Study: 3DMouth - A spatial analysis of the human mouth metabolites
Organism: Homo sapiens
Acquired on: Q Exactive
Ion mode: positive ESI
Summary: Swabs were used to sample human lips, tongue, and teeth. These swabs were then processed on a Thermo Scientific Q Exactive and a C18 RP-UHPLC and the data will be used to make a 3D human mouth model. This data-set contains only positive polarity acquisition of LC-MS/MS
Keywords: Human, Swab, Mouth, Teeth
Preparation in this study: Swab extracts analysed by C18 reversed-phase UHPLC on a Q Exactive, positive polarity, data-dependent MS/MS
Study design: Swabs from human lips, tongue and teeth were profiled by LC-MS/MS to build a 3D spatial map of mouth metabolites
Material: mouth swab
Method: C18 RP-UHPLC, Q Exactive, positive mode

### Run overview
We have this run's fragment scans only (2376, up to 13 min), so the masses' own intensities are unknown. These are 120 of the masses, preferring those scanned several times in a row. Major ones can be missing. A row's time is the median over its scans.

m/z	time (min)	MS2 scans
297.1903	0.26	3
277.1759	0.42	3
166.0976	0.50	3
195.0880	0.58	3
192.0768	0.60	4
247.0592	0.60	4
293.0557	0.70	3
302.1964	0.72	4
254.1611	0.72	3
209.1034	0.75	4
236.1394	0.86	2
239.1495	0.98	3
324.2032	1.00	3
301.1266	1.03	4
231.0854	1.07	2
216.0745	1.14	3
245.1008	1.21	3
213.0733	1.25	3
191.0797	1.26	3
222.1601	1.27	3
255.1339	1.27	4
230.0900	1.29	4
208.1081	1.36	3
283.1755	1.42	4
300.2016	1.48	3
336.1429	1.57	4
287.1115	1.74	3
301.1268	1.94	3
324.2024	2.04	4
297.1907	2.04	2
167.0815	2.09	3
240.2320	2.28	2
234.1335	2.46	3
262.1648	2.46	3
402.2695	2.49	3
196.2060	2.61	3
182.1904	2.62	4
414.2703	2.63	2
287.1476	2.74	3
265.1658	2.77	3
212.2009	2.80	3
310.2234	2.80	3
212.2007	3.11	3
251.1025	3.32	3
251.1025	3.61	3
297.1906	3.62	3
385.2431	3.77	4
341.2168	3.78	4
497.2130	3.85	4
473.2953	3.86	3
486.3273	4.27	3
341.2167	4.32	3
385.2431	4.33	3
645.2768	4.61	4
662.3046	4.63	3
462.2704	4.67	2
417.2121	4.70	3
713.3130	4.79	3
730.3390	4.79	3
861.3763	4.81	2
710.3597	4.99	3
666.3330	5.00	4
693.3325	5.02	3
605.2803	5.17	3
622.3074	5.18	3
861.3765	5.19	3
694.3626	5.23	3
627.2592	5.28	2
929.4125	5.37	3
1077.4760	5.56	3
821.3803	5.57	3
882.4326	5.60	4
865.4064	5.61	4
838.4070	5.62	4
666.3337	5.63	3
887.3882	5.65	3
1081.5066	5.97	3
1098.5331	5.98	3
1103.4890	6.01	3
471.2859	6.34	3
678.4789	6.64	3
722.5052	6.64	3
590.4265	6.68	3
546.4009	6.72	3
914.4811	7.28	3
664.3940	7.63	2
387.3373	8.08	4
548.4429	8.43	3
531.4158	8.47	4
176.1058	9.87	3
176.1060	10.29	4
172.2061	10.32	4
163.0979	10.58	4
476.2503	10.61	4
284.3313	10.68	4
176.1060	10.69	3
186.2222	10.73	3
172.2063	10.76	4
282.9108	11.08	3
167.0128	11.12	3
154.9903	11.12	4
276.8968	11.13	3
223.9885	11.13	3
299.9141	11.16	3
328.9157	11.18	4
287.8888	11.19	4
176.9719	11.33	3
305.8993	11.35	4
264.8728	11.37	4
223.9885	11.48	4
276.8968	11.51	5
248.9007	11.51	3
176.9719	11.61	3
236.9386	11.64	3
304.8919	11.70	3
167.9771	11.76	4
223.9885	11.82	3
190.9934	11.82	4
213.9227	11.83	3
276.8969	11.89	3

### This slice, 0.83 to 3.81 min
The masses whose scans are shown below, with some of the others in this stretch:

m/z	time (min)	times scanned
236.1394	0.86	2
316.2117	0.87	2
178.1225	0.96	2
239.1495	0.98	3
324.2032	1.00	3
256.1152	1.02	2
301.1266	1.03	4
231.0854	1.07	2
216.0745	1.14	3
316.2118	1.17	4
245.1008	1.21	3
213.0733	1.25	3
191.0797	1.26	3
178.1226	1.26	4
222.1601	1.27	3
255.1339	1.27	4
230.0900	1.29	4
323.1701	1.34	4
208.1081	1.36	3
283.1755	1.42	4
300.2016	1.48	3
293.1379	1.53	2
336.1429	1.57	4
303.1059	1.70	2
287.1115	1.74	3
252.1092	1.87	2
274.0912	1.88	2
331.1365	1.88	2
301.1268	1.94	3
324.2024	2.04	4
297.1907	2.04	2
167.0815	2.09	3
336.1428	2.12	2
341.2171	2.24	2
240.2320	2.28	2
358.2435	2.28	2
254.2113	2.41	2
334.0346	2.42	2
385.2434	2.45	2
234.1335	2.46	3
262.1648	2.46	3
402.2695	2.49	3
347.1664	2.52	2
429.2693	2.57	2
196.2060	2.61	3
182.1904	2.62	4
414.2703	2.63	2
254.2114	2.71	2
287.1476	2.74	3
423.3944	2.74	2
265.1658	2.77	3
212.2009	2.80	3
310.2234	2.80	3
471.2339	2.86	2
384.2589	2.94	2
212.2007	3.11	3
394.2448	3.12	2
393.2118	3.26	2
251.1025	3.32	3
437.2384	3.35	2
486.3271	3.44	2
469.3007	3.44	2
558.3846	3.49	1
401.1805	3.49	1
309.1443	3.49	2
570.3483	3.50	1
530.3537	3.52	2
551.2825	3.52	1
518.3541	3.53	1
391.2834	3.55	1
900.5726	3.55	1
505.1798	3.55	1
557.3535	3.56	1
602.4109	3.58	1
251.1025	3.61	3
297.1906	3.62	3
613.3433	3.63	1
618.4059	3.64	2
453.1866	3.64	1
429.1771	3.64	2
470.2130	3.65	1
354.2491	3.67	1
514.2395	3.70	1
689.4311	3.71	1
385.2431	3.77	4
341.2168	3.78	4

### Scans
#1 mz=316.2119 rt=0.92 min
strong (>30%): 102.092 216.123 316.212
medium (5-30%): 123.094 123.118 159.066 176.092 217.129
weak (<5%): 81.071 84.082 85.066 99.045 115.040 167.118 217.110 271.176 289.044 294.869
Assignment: Likely formula C16H29NO5 ([M+H]+, ion C16H30NO5+). Estimated probability 0.99.
Candidates for C16H29NO5 [M+H]+, with the chance of each: COC(=O)CCC(=O)OCCN1C(C)(C)CC(O)CC1(C)C, p=37%; C=C(CC(=O)OC)OOCCN1C(C)(C)CC(O)CC1(C)C, p=4%; CC1(C)CC(O)CC(C)(C)N1CCOC(=O)CCCC(=O)O (in silico), p=3%; not listed, p=56%
Peaks: 81.071: C6H9+; 84.082: C5H10N+; 102.092: C5H12NO+; 115.040: C5H7O3+; 123.118: C9H15+; 159.066: C7H11O4+; 176.092: C7H14NO4+; 216.123: C10H18NO4+; 316.212: precursor

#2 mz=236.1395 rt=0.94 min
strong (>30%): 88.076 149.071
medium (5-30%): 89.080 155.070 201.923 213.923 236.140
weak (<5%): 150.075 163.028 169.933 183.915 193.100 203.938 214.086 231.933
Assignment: Likely formula C12H17N3O2 ([M+H]+, ion C12H18N3O2+). Estimated probability 0.96.
Candidates for C12H17N3O2 [M+H]+, with the chance of each: N-(3-amino-4-methylphenyl)morpholine-4-carboxamide, Cc1ccc(NC(=O)N2CCOCC2)cc1N, p=23%; N-(5-amino-2-methylphenyl)morpholine-4-carboxamide, Cc1ccc(N)cc1NC(=O)N1CCOCC1, p=5%; not listed, p=72%
Peaks: 88.076: C4H10NO+; 149.071: C8H9N2O+ (loss of C4H9NO); 236.140: precursor

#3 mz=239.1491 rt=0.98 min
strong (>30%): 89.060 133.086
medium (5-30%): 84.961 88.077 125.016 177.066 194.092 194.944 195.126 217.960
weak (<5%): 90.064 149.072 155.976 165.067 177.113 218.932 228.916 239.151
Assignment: The ion is C10H23O6+. Estimated probability 1.00. Class: Organooxygen compounds. Possibly formed in the source.
Peaks: 89.060: C4H9O2+; 195.126: C8H19O5+ (loss of C2H4O); 239.151: precursor

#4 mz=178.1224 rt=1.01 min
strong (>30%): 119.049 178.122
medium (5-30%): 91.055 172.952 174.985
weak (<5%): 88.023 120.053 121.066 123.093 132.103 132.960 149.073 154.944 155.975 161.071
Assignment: The ion is C11H16NO+. Estimated probability 1.00.
Peaks: 91.055: C7H7+ (loss of C4H9NO); 119.049: C8H7O+ (loss of C3H9N); 121.066: C8H9O+ (loss of C3H7N); 178.122: precursor

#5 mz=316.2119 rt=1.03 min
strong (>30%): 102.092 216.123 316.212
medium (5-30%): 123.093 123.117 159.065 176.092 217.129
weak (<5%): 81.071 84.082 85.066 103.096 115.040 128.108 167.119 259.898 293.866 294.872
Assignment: Likely formula C16H29NO5 ([M+H]+, ion C16H30NO5+). Estimated probability 0.99.
Candidates for C16H29NO5 [M+H]+, with the chance of each: COC(=O)CCC(=O)OCCN1C(C)(C)CC(O)CC1(C)C, p=37%; C=C(CC(=O)OC)OOCCN1C(C)(C)CC(O)CC1(C)C, p=4%; CC1(C)CC(O)CC(C)(C)N1CCOC(=O)CCCC(=O)O (in silico), p=3%; not listed, p=56%
Peaks: 84.082: C5H10N+; 85.066: C5H9O+; 102.092: C5H12NO+; 123.117: C9H15+; 159.065: C7H11O4+; 176.092: C7H14NO4+; 216.123: C10H18NO4+; 316.212: precursor

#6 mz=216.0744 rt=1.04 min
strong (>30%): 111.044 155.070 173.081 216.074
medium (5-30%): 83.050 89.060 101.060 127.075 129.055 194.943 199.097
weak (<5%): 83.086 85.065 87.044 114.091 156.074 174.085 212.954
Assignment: The ion is C9H11N3NaO2+. Another ion of the same compound would help confirm this. Estimated probability 0.90.
Peaks: 83.050: C5H7O+; 101.060: C5H9O2+; 111.044: C6H7O2+; 127.075: C7H11O2+ (loss of C2N3Na); 216.074: precursor

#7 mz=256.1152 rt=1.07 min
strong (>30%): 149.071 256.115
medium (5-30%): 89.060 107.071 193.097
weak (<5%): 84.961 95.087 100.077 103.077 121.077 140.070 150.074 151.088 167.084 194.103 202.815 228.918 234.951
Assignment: The ion is C10H19NNaO5+. Another ion of the same compound would help confirm this. Estimated probability 0.97.
Peaks: 89.060: C4H9O2+; 107.071: C4H11O3+; 256.115: precursor

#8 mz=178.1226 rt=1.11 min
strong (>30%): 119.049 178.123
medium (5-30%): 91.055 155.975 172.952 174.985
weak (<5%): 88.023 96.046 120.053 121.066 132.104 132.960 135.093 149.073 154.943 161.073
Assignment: The ion is C11H16NO+. Estimated probability 1.00.
Peaks: 91.055: C7H7+ (loss of C4H9NO); 96.046: C5H6NO+ (loss of C6H10); 119.049: C8H7O+ (loss of C3H9N); 178.123: precursor

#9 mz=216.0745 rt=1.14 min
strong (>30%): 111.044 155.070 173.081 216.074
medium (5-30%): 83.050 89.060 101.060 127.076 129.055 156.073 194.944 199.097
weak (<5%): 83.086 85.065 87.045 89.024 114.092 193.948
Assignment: The ion is C9H11N3NaO2+. Another ion of the same compound would help confirm this. Estimated probability 0.91.
Peaks: 83.050: C5H7O+; 87.045: C4H7O2+; 101.060: C5H9O2+; 111.044: C6H7O2+; 127.076: C7H11O2+ (loss of C2N3Na); 216.074: precursor

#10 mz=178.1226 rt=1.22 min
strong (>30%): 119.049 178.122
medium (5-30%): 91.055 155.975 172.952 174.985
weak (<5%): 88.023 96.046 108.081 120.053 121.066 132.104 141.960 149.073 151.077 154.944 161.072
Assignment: The ion is C11H16NO+. Estimated probability 1.00.
Peaks: 91.055: C7H7+ (loss of C4H9NO); 96.046: C5H6NO+ (loss of C6H10); 108.081: C7H10N+ (loss of C4H6O); 119.049: C8H7O+ (loss of C3H9N); 178.122: precursor

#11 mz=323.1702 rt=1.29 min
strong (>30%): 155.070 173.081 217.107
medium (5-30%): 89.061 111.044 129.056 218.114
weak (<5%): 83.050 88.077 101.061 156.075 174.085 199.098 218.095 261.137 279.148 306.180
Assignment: The ion is C14H27O8+. Estimated probability 0.98.
Peaks: 89.061: C4H9O2+; 111.044: C6H7O2+; 129.056: C6H9O3+; 217.107: C10H17O5+; 261.137: C12H21O6+ (loss of C2H6O2)

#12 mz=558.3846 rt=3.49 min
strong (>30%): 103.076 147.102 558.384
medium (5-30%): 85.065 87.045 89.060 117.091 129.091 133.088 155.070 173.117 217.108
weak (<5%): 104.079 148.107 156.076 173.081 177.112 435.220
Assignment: Likely formula C26H52O11 ([M+NH4]+, ion C26H56NO11+). This scan alone may not settle the call. Estimated probability 0.80.
Candidates, with the chance of each: COCCOCCOCCOCCOCCOCCOCCOCCOCCCCC(=O)OC(C)(C)C as [M+NH4]+ (in silico), p=6%; CCCNCCOCCOCCOCCOCCOCCOCCOCCOCCOCCOCCOC as [M+H]+, p=5%; not listed, p=89%
Peaks: 85.065: C5H9O+; 87.045: C4H7O2+; 89.060: C4H9O2+; 103.076: C5H11O2+; 117.091: C6H13O2+; 129.091: C7H13O2+; 147.102: C7H15O3+; 173.117: C9H17O3+; 177.112: C8H17O4+; 217.108: C10H17O5+; 558.384: precursor

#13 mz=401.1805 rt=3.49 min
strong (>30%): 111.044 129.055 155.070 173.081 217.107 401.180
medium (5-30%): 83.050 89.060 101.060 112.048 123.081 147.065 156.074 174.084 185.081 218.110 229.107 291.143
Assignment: Likely magnesium adduct ion: MgC13H33N2O8S+. Estimated probability 0.63.

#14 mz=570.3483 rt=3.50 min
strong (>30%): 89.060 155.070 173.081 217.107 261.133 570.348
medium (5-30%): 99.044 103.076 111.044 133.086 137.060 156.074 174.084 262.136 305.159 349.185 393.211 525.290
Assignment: Formula candidates: C26H52NO12+, score 0.30. Losses from the precursor: C2H7N to 525.290. Small ions: 89.060 C4H9O2+.

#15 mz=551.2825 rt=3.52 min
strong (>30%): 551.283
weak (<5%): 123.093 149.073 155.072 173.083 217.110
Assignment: Likely formula C24H48O11 ([M+K]+, ion C24H48KO11+). Another ion of the same compound would help confirm this. Estimated probability 0.86.
Peaks: 149.073: C8H14K+; 217.110: C10H17O5+; 551.283: precursor

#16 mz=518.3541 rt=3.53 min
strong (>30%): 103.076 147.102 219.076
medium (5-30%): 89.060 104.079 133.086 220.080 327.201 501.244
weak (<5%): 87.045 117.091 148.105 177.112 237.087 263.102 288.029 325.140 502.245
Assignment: Ion formula probably C23H52NO11+. Estimated probability 0.76.
Peaks: 89.060: C4H9O2+; 103.076: C5H11O2+; 147.102: C7H15O3+; 177.112: C8H17O4+; 327.201: C14H31O8+

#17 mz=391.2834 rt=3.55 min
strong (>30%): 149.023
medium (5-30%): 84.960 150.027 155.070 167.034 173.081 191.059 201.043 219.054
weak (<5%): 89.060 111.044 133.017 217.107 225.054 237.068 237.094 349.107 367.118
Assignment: Tentatively Dioctyl Phthalate, CCCCCCCCOC(=O)c1ccccc1C(=O)OCCCCCCCC or a related isomer (C24H38O4, [M+H]+). Estimated probability 0.52.
Peaks: 149.023: C8H5O3+; 167.034: C8H7O4+

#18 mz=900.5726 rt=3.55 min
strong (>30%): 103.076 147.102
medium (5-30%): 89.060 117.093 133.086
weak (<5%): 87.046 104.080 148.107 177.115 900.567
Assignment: Likely formula C40H82O20 ([M+NH4]+, ion C40H86NO20+). Estimated probability 0.80.
Candidates for C40H82O20 [M+NH4]+, with the chance of each: COCCOCCOCCOCCOCCOCCOCCOCCOCCOCCOCCOCCOCCOCCOCCOCCOCCOCCOCCOC (in silico), p=17%; not listed, p=83%
Peaks: 87.046: C4H7O2+; 89.060: C4H9O2+; 103.076: C5H11O2+; 117.093: C6H13O2+; 147.102: C7H15O3+

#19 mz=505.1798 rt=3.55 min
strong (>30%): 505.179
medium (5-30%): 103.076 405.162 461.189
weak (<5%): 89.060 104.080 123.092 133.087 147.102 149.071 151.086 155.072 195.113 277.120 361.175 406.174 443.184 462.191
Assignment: Losses from the precursor: CO2 to 461.189. Small ions: 89.060 C4H9O2+.

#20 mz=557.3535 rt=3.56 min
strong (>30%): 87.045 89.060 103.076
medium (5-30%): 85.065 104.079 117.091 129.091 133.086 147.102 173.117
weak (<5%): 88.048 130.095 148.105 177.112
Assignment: [M+H]+ of C26H52O12; best candidate, uncertain: C=CCOCCOCCOCCOCCOCCOCCOCCOCCOCCOCCOCCOC. Estimated probability 0.61. Class: Organooxygen compounds.
Candidates for C26H52O12 [M+H]+, with the chance of each: C=CCOCCOCCOCCOCCOCCOCCOCCOCCOCCOCCOCCOC, p=61%; COCCOCCOCCOCCOCCOCCOCCOCCOCCOCCOC1CCCCO1, p=6%; C=COCCCOCCOCCOCCOCCOCCOCCOCCOCCOCCOCCOC, p=3%; not listed, p=30%
Peaks: 85.065: C5H9O+; 87.045: C4H7O2+; 89.060: C4H9O2+; 103.076: C5H11O2+; 117.091: C6H13O2+; 129.091: C7H13O2+; 147.102: C7H15O3+; 173.117: C9H17O3+

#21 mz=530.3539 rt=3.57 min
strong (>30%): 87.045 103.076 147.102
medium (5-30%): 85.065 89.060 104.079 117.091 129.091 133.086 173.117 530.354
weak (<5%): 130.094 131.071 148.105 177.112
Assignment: Comes out with scan 15, and the two masses fit one molecule, C24H48O11, as [M+K]+ there and [M+NH4]+ here. [M+NH4]+ of C24H48O11; best candidate, uncertain: C=CCOCCOCCOCCOCCOCCOCCOCCOCCOCCOCCOC. Estimated probability 0.53.
Candidates for C24H48O11 [M+NH4]+, with the chance of each: C=CCOCCOCCOCCOCCOCCOCCOCCOCCOCCOCCOC, p=53%; C=COCCCOCCOCCOCCOCCOCCOCCOCCOCCOCCOC, p=3%; not listed, p=44%
Peaks: 85.065: C5H9O+; 87.045: C4H7O2+; 89.060: C4H9O2+; 103.076: C5H11O2+; 117.091: C6H13O2+; 129.091: C7H13O2+; 147.102: C7H15O3+; 173.117: C9H17O3+; 177.112: C8H17O4+; 530.354: precursor

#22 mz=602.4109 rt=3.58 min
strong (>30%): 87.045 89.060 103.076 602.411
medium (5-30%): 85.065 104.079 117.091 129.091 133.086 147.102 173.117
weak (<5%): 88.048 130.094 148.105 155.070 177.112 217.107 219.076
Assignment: Ion formula probably C28H60NO12+. Estimated probability 0.60.
Candidates for C28H56O12 [M+NH4]+, with the chance of each: C=CCOCCOCCOCCOCCOCCOCCOCCOCCOCCOCCOCCOC(C)C, p=11%; not listed, p=89%
Peaks: 85.065: C5H9O+; 87.045: C4H7O2+; 89.060: C4H9O2+; 103.076: C5H11O2+; 117.091: C6H13O2+; 129.091: C7H13O2+; 147.102: C7H15O3+; 173.117: C9H17O3+; 602.411: precursor

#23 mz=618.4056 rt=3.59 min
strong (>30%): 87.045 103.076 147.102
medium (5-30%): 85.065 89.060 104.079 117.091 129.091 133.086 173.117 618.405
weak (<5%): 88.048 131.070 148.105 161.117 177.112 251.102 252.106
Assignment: [M+NH4]+ of C28H56O13; best candidate, uncertain: C=CCOCCOCCOCCOCCOCCOCCOCCOCCOCCOCCOCCOCCOC. Estimated probability 0.58. Class: Organooxygen compounds.
Candidates for C28H56O13 [M+NH4]+, with the chance of each: C=CCOCCOCCOCCOCCOCCOCCOCCOCCOCCOCCOCCOCCOC, p=58%; COCCOCCOCCOCCOCCOCCOCCOCCOCCOCCOCCOC1CCCCO1, p=5%; C=COCCCOCCOCCOCCOCCOCCOCCOCCOCCOCCOCCOCCOC, p=3%; not listed, p=34%
Peaks: 85.065: C5H9O+; 87.045: C4H7O2+; 89.060: C4H9O2+; 103.076: C5H11O2+; 117.091: C6H13O2+; 129.091: C7H13O2+; 147.102: C7H15O3+; 173.117: C9H17O3+; 177.112: C8H17O4+; 618.405: precursor

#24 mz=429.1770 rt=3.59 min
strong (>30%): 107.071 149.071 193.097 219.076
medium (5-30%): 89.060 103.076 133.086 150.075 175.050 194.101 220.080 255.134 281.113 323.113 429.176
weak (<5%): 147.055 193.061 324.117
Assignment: Ion formula probably C21H25N4O6+. Estimated probability 0.56.
Candidates for C21H24N4O6 [M+H]+, with the chance of each: Cc1ccc(NC(=O)Nc2ccc(C)c(NC(=O)OCCOCCO)c2)cc1N=C=O (in silico), p=14%; not listed, p=86%
Peaks: 103.076: C5H11O2+; 107.071: C4H11O3+; 147.055: C8H7N2O+; 149.071: C8H9N2O+; 175.050: C9H7N2O2+; 193.097: C10H13N2O2+; 219.076: C11H11N2O3+; 281.113: C13H17N2O5+; 323.113: C17H15N4O3+; 429.176: precursor

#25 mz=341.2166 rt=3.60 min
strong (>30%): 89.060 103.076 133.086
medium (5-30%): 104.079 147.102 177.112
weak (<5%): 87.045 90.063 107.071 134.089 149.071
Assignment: Tentatively COCCOCCOCCOCCOCCOCCOCCO or a related isomer (C15H32O8, [M+H]+). Estimated probability 0.52.
Candidates for C15H32O8 [M+H]+, with the chance of each: COCCOCCOCCOCCOCCOCCOCCO, p=50%; not listed, p=50%
Peaks: 89.060: C4H9O2+; 103.076: C5H11O2+; 147.102: C7H15O3+; 177.112: C8H17O4+

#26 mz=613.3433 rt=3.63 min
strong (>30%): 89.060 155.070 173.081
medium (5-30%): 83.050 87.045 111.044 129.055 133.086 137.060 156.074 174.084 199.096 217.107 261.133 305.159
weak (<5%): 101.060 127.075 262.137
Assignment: Ion formula probably C28H53O14+. Estimated probability 0.90.
Peaks: 83.050: C5H7O+; 87.045: C4H7O2+; 89.060: C4H9O2+; 101.060: C5H9O2+; 111.044: C6H7O2+; 127.075: C7H11O2+; 129.055: C6H9O3+; 137.060: C8H9O2+; 199.096: C10H15O4+; 217.107: C10H17O5+; 261.133: C12H21O6+; 305.159: C14H25O7+

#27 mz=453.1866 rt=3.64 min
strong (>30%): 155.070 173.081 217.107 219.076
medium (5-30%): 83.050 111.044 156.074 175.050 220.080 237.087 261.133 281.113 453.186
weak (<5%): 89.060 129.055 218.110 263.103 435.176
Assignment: Formula candidates: C25H29N2O4S+, score 0.19.

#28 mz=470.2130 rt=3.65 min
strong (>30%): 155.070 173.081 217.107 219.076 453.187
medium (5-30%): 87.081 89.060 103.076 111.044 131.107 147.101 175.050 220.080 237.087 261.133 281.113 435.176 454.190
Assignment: Formula candidates: C25H32N3O4S+, score 0.43; C19H33N3NaO9+, score 0.15; C22H36N3O4S2+, score 0.14. Losses from the precursor: NH3 to 453.187. Small ions: 89.060 C4H9O2+.

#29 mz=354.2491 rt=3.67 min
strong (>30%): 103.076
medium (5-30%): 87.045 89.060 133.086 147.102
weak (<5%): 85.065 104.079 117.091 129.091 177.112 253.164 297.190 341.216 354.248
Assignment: Likely formula C16H32O7 ([M+NH4]+, ion C16H36NO7+). Estimated probability 0.87.
Peaks: 87.045: C4H7O2+; 89.060: C4H9O2+; 103.076: C5H11O2+; 147.102: C7H15O3+; 354.248: precursor

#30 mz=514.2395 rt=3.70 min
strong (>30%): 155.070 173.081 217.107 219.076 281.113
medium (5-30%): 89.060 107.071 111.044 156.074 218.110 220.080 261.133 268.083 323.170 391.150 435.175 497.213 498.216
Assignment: Ion formula probably C23H36N3O10+. Estimated probability 0.53.
Peaks: 89.060: C4H9O2+; 107.071: C4H11O3+; 111.044: C6H7O2+; 219.076: C11H11N2O3+; 261.133: C12H21O6+; 268.083: C12H14NO6+; 281.113: C13H17N2O5+; 435.175: C21H27N2O8+; 497.213: C23H33N2O10+ (loss of NH3)

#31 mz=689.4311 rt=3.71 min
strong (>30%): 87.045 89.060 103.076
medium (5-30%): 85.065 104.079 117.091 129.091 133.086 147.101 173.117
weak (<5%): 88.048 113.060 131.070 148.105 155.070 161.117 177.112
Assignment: Ion formula probably C32H65O15+. Estimated probability 0.86.
Peaks: 85.065: C5H9O+; 87.045: C4H7O2+; 89.060: C4H9O2+; 103.076: C5H11O2+; 117.091: C6H13O2+; 129.091: C7H13O2+; 147.101: C7H15O3+; 173.117: C9H17O3+

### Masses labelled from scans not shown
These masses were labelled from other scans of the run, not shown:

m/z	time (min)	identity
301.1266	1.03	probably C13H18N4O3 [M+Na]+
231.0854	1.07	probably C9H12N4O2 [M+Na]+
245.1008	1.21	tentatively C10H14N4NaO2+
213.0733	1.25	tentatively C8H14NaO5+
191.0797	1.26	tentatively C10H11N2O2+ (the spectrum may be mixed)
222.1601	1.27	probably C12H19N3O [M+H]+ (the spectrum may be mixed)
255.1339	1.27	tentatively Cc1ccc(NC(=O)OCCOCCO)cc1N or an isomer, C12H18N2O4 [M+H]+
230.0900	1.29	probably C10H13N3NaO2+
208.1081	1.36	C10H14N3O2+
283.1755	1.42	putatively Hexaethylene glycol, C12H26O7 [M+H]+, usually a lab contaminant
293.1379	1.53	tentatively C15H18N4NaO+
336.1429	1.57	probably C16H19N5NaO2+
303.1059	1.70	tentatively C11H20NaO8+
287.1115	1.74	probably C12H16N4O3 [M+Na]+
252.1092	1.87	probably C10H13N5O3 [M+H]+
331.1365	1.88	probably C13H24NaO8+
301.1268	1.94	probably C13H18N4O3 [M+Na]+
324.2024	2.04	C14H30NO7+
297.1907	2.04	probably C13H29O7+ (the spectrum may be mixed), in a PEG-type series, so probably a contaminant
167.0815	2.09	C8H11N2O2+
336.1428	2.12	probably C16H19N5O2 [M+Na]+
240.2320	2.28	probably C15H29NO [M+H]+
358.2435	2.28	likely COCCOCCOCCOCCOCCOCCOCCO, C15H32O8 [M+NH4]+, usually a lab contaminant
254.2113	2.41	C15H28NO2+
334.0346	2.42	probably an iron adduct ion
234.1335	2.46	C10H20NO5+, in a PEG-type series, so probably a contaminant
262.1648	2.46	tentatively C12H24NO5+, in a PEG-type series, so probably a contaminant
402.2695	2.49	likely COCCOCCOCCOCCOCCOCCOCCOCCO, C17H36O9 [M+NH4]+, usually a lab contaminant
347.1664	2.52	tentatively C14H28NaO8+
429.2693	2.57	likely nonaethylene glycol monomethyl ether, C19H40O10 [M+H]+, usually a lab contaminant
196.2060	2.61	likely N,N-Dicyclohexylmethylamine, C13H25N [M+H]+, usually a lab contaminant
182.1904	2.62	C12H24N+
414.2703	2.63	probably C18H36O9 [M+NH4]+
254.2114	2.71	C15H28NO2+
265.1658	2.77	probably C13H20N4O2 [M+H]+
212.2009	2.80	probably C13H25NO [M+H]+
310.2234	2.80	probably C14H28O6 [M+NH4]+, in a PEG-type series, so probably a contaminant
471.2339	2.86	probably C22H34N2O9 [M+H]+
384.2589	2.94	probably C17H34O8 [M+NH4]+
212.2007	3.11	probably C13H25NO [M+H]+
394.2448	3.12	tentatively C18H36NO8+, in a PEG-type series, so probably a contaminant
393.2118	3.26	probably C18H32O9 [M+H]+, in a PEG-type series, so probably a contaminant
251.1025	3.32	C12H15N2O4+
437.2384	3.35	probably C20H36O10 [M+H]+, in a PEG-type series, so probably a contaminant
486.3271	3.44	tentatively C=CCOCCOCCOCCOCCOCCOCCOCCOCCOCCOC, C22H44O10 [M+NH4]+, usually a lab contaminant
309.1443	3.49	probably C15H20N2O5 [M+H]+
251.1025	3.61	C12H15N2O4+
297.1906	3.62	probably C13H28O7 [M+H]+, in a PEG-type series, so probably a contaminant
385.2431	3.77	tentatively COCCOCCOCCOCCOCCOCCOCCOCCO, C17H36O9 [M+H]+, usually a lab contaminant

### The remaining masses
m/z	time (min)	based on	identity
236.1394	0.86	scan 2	probably C12H17N3O2 [M+H]+
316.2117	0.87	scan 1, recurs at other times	probably C16H29NO5 [M+H]+ (perhaps background, or a peak's tail)
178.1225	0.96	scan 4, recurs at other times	C11H16NO+ (perhaps background, or a peak's tail)
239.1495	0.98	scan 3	C10H23O6+
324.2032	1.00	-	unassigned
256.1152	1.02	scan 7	probably C10H19NNaO5+
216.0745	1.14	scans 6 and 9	probably C9H11N3NaO2+
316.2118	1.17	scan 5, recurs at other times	probably C16H29NO5 [M+H]+ (perhaps background, or a peak's tail)
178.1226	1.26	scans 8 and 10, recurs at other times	C11H16NO+ (perhaps background, or a peak's tail)
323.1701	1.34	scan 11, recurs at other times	C14H27O8+ (perhaps background, or a peak's tail)
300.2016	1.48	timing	probably [M+NH4]+ of the molecule that gives 283.1755 (putatively Hexaethylene glycol), usually a lab contaminant
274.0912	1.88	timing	probably [M+Na]+ of the molecule that gives 252.1092 (C10H13N5O3)
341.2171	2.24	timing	probably [M+H]+ of the molecule that gives 358.2435 (likely COCCOCCOCCOCCOCCOCCOCCO), usually a lab contaminant
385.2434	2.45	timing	probably [M+H]+ of the molecule that gives 402.2695 (likely COCCOCCOCCOCCOCCOCCOCCOCCO), usually a lab contaminant
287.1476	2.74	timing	probably [M+Na]+ of the molecule that gives 265.1658 (C13H20N4O2)
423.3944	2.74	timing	probably [2M+H]+ of the molecule that gives 212.2009 (C13H25NO)
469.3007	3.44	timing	probably [M+H]+ of the molecule that gives 486.3271 (tentatively C=CCOCCOCCOCCOCCOCCOCCOCCOCCOCCOC), usually a lab contaminant
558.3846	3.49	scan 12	probably C26H52O11 [M+NH4]+, in a PEG-type series, so probably a contaminant
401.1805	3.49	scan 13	probably a magnesium adduct ion
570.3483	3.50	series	probably an ethoxylated polymer, one of a series with steps of C2H4O
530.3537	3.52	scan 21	tentatively C=CCOCCOCCOCCOCCOCCOCCOCCOCCOCCOCCOC, C24H48O11 [M+NH4]+, usually a lab contaminant
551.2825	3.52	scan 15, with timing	probably [M+K]+ of the molecule that gives 530.3537 (tentatively C=CCOCCOCCOCCOCCOCCOCCOCCOCCOCCOCCOC), usually a lab contaminant
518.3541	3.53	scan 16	tentatively C23H52NO11+
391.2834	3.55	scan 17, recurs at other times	tentatively Dioctyl Phthalate or an isomer, C24H38O4 [M+H]+, usually a lab contaminant (perhaps background, or a peak's tail)
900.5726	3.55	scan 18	probably C40H82O20 [M+NH4]+
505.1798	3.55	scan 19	unassigned
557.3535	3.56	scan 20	tentatively C=CCOCCOCCOCCOCCOCCOCCOCCOCCOCCOCCOCCOC, C26H52O12 [M+H]+, usually a lab contaminant
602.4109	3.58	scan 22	tentatively C28H60NO12+, in a PEG-type series, so probably a contaminant
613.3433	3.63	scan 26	tentatively C28H53O14+, in a PEG-type series, so probably a contaminant
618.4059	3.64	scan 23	tentatively C=CCOCCOCCOCCOCCOCCOCCOCCOCCOCCOCCOCCOCCOC, C28H56O13 [M+NH4]+, usually a lab contaminant
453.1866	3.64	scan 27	unassigned
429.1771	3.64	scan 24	tentatively C21H25N4O6+
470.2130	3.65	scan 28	unassigned
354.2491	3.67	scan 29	probably C16H32O7 [M+NH4]+
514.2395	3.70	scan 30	tentatively C23H36N3O10+
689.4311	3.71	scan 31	tentatively C32H65O15+, in a PEG-type series, so probably a contaminant
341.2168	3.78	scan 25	tentatively COCCOCCOCCOCCOCCOCCOCCO or an isomer, C15H32O8 [M+H]+, usually a lab contaminant

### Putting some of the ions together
- At 1.42 min, 2 masses probably come from one molecule, putatively Hexaethylene glycol (C12H26O7), usually a lab contaminant: 283.1755 [M+H]+ and 300.2016 [M+NH4]+.
- At 1.87 min, 2 masses probably come from one molecule, C10H13N5O3: 252.1092 [M+H]+ and 274.0912 [M+Na]+.
- At 2.28 min, 2 masses probably come from one molecule, likely COCCOCCOCCOCCOCCOCCOCCO (C15H32O8), usually a lab contaminant: 358.2435 [M+NH4]+ and 341.2171 [M+H]+.
- At 2.49 min, 2 masses probably come from one molecule, likely COCCOCCOCCOCCOCCOCCOCCOCCO (C17H36O9), usually a lab contaminant: 402.2695 [M+NH4]+ and 385.2434 [M+H]+.
- At 2.77 min, 2 masses probably come from one molecule, C13H20N4O2: 265.1658 [M+H]+ and 287.1476 [M+Na]+.
- At 2.80 min, 2 masses probably come from one molecule, C13H25NO: 212.2009 [M+H]+ and 423.3944 [2M+H]+.
- At 3.44 min, 2 masses probably come from one molecule, tentatively C=CCOCCOCCOCCOCCOCCOCCOCCOCCOCCOC (C22H44O10), usually a lab contaminant: 486.3271 [M+NH4]+ and 469.3007 [M+H]+.
- At 3.52 min, 2 masses probably come from one molecule, tentatively C=CCOCCOCCOCCOCCOCCOCCOCCOCCOCCOCCOC (C24H48O11), usually a lab contaminant: 530.3537 [M+NH4]+ and 551.2825 [M+K]+.